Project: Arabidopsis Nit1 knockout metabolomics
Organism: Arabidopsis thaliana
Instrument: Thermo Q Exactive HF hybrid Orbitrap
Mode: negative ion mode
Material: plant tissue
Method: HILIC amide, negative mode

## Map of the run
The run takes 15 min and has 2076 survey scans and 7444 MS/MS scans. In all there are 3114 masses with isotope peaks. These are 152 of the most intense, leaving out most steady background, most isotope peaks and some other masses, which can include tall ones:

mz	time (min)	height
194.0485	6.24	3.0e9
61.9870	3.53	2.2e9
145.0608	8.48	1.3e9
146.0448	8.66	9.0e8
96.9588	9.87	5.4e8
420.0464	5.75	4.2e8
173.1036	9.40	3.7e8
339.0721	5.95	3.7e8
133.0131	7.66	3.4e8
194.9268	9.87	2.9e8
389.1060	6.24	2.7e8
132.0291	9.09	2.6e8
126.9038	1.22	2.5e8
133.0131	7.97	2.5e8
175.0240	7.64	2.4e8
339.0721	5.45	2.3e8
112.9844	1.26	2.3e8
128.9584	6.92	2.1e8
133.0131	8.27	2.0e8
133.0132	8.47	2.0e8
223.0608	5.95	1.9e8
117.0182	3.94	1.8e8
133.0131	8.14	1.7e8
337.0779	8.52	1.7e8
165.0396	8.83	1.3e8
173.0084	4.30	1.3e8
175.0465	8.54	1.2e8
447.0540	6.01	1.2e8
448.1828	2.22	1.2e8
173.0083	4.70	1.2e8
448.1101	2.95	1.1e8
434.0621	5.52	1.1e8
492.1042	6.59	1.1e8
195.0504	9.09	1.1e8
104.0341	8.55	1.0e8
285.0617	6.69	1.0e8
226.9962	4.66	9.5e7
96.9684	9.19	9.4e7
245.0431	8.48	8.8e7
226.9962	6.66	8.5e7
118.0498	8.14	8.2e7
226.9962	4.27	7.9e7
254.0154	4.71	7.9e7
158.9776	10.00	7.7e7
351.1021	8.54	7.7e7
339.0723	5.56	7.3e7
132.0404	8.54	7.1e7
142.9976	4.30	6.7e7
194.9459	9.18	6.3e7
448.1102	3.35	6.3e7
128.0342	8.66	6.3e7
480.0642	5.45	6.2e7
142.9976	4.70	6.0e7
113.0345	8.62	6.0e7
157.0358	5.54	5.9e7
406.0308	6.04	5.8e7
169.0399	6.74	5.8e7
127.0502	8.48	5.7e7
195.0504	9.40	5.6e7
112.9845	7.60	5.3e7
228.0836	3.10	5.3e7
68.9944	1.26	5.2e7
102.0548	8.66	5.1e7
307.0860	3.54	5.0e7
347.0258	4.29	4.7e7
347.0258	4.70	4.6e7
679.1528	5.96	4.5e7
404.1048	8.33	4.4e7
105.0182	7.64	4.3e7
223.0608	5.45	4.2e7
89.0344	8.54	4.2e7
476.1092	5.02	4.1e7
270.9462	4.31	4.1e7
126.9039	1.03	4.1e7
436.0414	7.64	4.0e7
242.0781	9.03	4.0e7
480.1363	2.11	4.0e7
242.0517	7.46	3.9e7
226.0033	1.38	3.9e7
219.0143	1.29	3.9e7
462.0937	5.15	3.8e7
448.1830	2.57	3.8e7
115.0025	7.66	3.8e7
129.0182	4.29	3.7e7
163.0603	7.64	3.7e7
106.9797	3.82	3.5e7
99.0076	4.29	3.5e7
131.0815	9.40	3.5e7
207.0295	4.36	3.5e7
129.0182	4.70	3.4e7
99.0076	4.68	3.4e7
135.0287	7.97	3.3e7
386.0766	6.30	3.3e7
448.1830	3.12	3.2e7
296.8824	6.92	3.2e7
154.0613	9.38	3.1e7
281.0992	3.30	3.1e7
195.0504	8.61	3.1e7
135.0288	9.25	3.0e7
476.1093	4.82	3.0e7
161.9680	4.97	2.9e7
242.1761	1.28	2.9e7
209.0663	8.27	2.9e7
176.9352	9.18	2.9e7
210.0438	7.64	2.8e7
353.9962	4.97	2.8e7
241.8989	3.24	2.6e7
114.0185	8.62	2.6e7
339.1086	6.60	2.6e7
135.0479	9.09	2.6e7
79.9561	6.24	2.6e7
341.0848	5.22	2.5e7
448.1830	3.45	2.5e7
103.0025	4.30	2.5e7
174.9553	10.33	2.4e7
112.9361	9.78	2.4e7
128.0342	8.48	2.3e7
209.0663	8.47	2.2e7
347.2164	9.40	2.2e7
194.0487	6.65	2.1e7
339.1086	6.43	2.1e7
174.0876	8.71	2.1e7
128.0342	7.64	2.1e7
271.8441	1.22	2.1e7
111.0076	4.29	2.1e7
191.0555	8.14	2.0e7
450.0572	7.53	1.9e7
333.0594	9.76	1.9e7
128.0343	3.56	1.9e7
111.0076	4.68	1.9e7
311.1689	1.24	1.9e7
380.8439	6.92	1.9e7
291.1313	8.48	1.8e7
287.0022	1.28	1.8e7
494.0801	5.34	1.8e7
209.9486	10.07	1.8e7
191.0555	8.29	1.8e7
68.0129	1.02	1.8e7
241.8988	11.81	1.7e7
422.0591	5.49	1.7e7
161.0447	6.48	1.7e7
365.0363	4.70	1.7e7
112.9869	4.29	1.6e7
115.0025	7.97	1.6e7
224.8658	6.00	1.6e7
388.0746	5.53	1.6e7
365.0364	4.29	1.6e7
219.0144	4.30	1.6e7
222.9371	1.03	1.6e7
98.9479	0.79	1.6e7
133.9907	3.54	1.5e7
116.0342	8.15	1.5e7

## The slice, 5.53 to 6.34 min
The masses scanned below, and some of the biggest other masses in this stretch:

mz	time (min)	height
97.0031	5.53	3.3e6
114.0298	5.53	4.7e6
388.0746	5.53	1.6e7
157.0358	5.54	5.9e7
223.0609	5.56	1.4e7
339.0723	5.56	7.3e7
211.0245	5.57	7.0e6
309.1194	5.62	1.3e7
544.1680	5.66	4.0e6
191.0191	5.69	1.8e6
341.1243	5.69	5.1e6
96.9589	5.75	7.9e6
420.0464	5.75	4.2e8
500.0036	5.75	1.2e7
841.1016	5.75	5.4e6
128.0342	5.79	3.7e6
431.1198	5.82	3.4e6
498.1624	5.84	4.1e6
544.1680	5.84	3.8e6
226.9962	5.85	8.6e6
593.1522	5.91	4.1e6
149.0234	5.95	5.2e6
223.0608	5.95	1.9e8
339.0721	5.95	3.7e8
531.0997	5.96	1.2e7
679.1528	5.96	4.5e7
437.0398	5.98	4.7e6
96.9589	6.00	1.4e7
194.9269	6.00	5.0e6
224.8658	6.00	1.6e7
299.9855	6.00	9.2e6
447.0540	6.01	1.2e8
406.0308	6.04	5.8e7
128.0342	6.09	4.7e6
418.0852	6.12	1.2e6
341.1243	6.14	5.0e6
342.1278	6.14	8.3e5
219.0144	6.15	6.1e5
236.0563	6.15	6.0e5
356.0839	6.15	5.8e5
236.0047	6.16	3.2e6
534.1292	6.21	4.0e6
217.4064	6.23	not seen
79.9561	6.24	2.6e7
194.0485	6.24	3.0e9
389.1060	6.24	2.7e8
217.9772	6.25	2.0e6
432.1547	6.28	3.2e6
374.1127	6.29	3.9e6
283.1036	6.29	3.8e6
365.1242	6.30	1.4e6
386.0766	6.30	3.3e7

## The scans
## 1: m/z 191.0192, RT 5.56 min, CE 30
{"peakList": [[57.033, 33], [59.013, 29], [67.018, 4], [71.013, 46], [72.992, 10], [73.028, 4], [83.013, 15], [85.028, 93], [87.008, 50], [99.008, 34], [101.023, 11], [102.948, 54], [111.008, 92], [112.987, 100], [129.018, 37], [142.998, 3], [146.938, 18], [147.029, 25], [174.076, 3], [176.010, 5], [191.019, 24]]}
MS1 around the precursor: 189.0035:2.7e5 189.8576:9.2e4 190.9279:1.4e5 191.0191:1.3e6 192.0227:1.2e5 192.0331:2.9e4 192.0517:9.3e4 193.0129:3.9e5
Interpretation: Ion formula C6H7O7-; adduct and structure open.
Assigned peaks: 57.033 C3H5O-; 59.013 C2H3O2-; 71.013 C3H3O2-; 72.992 C2HO3-; 73.028 C3H5O2-; 83.013 C4H3O2-; 85.028 C4H5O2-; 87.008 C3H3O3-; 99.008 C4H3O3- loss of C2H4O4; 101.023 C4H5O3- loss of C2H2O4; 111.008 C5H3O3- loss of CH4O4; 112.987 C4HO4- loss of C2H6O3; 129.018 C5H5O4- loss of CH2O3; 147.029 C5H7O5- loss of CO2; 191.019 C6H7O7- precursor

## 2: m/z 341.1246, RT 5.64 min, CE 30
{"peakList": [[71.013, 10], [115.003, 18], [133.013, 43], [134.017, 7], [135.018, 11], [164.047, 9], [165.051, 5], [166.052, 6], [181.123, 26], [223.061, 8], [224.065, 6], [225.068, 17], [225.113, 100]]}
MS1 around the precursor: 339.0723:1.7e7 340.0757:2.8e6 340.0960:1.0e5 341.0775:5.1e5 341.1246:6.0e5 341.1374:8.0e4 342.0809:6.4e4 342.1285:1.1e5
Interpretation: Likely formula C16H22O8 ([M-H]-, ion C16H21O8-). The spectrum may be mixed.

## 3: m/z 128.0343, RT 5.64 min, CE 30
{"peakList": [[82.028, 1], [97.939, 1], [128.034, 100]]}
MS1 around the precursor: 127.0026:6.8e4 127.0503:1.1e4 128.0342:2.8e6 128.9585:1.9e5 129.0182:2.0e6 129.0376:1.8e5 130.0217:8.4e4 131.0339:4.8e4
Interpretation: Best ion formula, uncertain: C5H6NO3-. A better scan would help confirm this.
Assigned peaks: 82.028 C4H4NO- loss of CH2O2; 128.034 C5H6NO3- precursor

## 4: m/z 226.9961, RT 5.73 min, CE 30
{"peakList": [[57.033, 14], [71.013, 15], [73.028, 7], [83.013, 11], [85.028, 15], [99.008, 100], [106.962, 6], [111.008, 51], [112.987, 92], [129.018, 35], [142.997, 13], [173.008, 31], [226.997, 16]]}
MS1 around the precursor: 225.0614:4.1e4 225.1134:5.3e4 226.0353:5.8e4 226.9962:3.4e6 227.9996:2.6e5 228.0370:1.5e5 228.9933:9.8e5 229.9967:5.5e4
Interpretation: Likely formula C6H9ClO7 ([M-H]-, ion C6H8ClO7-).
Structure candidates, most likely first: O=C1OC(C(O)CO)C2(O)OC12O as [M+Cl]- (8%); 5-[(1S)-1,2-dihydroxyethyl]-4-hydroperoxyoxolane-2,3-dione, O=C1OC(C(O)CO)C(OO)C1=O as [M+Cl]- (7%); 5-[(1S)-1,2-dihydroxyethyl]-3,3-dihydroxyoxolane-2,4-dione, O=C1OC(C(O)CO)C(=O)C1(O)O as [M+Cl]- (6%); O=C(O)C(O)C(O)C(Cl)C(O)C(=O)O as [M-H]- (in silico) (4%); none of these (75%)
Assigned peaks: 57.033 C3H5O-; 71.013 C3H3O2-; 73.028 C3H5O2-; 83.013 C4H3O2-; 85.028 C4H5O2-; 99.008 C4H3O3-; 111.008 C5H3O3-; 112.987 C4HO4-; 129.018 C5H5O4- loss of CH3ClO3; 142.997 C5H3O5-; 173.008 C6H5O6-; 226.997 C6H8ClO7- precursor

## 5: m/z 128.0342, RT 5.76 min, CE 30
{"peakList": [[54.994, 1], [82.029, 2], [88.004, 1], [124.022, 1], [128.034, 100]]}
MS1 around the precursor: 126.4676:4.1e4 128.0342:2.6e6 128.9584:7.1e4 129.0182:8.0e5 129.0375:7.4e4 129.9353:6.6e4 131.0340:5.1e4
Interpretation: Ion formula C5H6NO3-; adduct and structure open. Class: Carboxylic acids and derivatives. A better scan would help confirm this.
Assigned peaks: 82.029 C4H4NO- loss of CH2O2; 88.004 C2H2NO3- loss of C3H4; 128.034 C5H6NO3- precursor

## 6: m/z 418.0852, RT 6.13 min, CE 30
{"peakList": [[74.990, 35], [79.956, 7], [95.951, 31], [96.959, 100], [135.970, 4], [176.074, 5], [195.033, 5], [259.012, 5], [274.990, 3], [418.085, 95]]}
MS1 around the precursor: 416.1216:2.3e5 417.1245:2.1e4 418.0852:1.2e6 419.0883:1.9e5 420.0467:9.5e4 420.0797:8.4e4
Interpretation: Unknown.

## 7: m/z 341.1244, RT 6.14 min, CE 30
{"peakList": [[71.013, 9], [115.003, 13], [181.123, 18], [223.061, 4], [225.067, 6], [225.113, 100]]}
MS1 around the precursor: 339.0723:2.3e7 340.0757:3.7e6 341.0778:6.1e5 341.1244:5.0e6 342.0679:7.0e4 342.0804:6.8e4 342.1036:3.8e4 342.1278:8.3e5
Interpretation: Likely formula C16H22O8 ([M-H]-, ion C16H21O8-). A better scan would help confirm this.
Assigned peaks: 71.013 C3H3O2-; 115.003 C4H3O4-; 181.123 C11H17O2-; 225.113 C12H17O4-

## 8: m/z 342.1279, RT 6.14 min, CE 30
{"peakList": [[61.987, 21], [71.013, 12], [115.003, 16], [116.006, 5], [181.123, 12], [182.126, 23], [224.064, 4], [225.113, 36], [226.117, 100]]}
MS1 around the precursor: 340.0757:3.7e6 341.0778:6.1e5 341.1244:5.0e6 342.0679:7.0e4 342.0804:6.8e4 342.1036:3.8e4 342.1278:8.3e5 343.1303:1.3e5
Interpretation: Best ion formula, uncertain: C16H21O8-. What was isolated is the M+1 isotope of that ion.

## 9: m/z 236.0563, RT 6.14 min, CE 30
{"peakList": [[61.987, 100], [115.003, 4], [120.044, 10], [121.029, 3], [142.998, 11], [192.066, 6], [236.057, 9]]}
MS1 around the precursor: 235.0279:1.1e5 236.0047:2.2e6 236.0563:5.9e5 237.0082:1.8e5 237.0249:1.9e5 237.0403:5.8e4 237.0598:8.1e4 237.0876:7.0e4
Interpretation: Ion formula C11H10NO5-; adduct and structure open.
Assigned peaks: 120.044 C7H6NO-; 142.998 C5H3O5- loss of C6H7N; 192.066 C10H10NO3- loss of CO2; 236.057 C11H10NO5- precursor

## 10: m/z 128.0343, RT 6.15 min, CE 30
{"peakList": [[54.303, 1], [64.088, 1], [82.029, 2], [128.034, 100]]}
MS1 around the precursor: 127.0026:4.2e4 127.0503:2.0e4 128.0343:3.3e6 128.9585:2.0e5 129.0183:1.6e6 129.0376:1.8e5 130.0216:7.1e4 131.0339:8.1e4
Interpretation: Best ion formula, uncertain: C5H6NO3-. A better scan would help confirm this.

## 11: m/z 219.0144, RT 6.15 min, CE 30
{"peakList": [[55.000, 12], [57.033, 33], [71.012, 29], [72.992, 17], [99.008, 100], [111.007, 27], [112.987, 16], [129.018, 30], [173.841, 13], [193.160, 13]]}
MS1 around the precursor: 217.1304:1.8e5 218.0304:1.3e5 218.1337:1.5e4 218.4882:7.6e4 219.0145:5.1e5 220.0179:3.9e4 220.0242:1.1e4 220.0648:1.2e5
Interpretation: Best ion formula, uncertain: C7H7O8-.
Assigned peaks: 57.033 C3H5O-; 71.012 C3H3O2-; 72.992 C2HO3-; 99.008 C4H3O3-; 111.007 C5H3O3-; 112.987 C4HO4-; 129.018 C5H5O4- loss of C2H2O4

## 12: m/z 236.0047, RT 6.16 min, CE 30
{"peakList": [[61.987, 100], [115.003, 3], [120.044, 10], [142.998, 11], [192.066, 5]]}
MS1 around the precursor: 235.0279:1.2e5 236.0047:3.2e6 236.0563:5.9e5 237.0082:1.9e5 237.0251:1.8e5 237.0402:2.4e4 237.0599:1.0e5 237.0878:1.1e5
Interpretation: Tentative formulas, best first: C6H6NO9-, score 0.65; C7H10NO4S2-, score 0.34.

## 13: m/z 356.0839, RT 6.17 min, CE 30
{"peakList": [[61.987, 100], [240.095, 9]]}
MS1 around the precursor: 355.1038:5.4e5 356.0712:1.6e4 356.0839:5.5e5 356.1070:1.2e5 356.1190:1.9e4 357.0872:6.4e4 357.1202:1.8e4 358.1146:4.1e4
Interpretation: Tentative formulas, best first: C10H19N3O9P-, score 0.19.

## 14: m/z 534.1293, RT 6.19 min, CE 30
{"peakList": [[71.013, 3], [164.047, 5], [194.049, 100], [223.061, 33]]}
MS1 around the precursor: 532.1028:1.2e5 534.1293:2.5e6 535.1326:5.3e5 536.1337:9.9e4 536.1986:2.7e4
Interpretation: Tentative formulas, best first: C21H28NO13S-, score 0.58. If right, neutral C21H29NO13S, [M-H]-. Assuming C21H28NO13S-: fragments: 223.061 C8H15O5S-, 194.049 C6H12NO4S-.

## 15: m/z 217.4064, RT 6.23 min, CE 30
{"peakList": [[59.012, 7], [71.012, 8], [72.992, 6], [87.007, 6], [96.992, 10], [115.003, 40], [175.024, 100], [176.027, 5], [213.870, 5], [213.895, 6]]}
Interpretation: Not annotated.

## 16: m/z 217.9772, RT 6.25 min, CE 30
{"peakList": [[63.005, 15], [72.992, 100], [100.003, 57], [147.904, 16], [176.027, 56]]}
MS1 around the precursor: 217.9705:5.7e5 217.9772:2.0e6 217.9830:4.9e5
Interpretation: By mass alone: 100.003 C3H2NO3-, 72.992 C2HO3-.

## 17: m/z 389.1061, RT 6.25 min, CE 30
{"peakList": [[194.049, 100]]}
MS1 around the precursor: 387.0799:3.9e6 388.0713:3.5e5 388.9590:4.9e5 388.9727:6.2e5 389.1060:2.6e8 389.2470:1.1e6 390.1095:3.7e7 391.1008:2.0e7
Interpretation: Ion formula C12H25N2O8S2-; adduct and structure open. This ion alone may not settle the call.
Assigned peaks: 194.049 C6H12NO4S-

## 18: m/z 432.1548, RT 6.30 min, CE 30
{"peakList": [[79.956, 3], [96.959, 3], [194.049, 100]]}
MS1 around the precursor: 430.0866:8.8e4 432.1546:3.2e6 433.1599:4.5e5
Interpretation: Tentative formulas, best first: C15H30NO11S-, score 0.08.

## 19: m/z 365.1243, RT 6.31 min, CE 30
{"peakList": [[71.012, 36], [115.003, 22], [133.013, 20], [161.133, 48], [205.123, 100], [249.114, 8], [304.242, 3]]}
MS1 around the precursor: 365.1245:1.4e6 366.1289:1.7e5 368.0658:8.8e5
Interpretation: Likely formula C18H22O8 ([M-H]-, ion C18H21O8-).
Assigned peaks: 71.012 C3H3O2-; 115.003 C4H3O4-; 133.013 C4H5O5-; 161.133 C12H17-; 205.123 C13H17O2-

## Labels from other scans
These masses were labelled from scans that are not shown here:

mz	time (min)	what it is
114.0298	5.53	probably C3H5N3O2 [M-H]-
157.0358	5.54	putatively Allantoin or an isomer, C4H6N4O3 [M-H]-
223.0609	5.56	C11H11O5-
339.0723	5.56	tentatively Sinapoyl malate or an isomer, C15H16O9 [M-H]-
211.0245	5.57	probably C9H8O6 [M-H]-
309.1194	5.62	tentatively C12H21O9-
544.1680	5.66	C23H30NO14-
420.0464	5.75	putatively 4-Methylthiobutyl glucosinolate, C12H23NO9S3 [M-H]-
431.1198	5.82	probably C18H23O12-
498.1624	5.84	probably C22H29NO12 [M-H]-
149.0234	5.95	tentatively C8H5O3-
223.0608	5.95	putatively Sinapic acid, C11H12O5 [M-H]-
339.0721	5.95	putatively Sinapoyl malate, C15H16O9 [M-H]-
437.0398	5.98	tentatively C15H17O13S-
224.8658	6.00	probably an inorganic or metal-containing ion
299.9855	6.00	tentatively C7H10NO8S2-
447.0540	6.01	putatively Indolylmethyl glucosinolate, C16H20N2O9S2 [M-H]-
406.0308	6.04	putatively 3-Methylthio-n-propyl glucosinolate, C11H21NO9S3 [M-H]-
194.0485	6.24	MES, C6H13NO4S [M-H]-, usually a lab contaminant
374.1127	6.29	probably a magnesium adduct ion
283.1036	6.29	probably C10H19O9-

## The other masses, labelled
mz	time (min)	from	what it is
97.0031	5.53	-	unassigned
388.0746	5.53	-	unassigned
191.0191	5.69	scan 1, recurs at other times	C6H7O7- (perhaps background, or a peak's tail)
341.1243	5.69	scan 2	probably C16H22O8 [M-H]- (the spectrum may be mixed)
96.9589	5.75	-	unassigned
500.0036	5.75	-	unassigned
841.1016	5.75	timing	probably [2M-H]- of the molecule that gives 420.0464 (putatively 4-Methylthiobutyl glucosinolate)
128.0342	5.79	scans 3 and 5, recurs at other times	tentatively C5H6NO3- (perhaps background, or a peak's tail)
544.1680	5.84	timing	probably [M+HCOO]- of the molecule that gives 498.1624 (C22H29NO12)
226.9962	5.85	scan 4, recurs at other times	probably C6H9ClO7 [M-H]- (perhaps background, or a peak's tail)
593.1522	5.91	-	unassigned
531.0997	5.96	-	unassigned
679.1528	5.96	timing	probably [2M-H]- of the molecule that gives 339.0721 (putatively Sinapoyl malate)
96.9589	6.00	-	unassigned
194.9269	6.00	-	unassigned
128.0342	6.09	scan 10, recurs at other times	tentatively C5H6NO3- (perhaps background, or a peak's tail)
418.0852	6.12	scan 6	unassigned
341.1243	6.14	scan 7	probably C16H22O8 [M-H]-
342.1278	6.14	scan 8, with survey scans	probably an isotope peak of 341.1243
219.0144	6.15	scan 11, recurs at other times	tentatively C7H7O8- (perhaps background, or a peak's tail)
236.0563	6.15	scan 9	C11H10NO5-
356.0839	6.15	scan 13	unassigned
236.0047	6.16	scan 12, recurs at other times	unassigned (perhaps background, or a peak's tail)
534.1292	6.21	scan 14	unassigned
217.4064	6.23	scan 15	unassigned
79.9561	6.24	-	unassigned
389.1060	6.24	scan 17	probably C12H25N2O8S2-
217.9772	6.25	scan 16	unassigned
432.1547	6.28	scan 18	unassigned
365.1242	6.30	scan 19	probably C18H22O8 [M-H]-
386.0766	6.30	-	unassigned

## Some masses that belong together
- At 5.75 min, 2 masses probably come from one molecule, putatively 4-Methylthiobutyl glucosinolate (C12H23NO9S3): 420.0464 [M-H]- and 841.1016 [2M-H]-.
- At 5.84 min, 2 masses probably come from one molecule, C22H29NO12: 498.1624 [M-H]- and 544.1680 [M+HCOO]-.
- At 5.95 min, 2 masses probably come from one molecule, putatively Sinapoyl malate (C15H16O9): 339.0721 [M-H]- and 679.1528 [2M-H]-.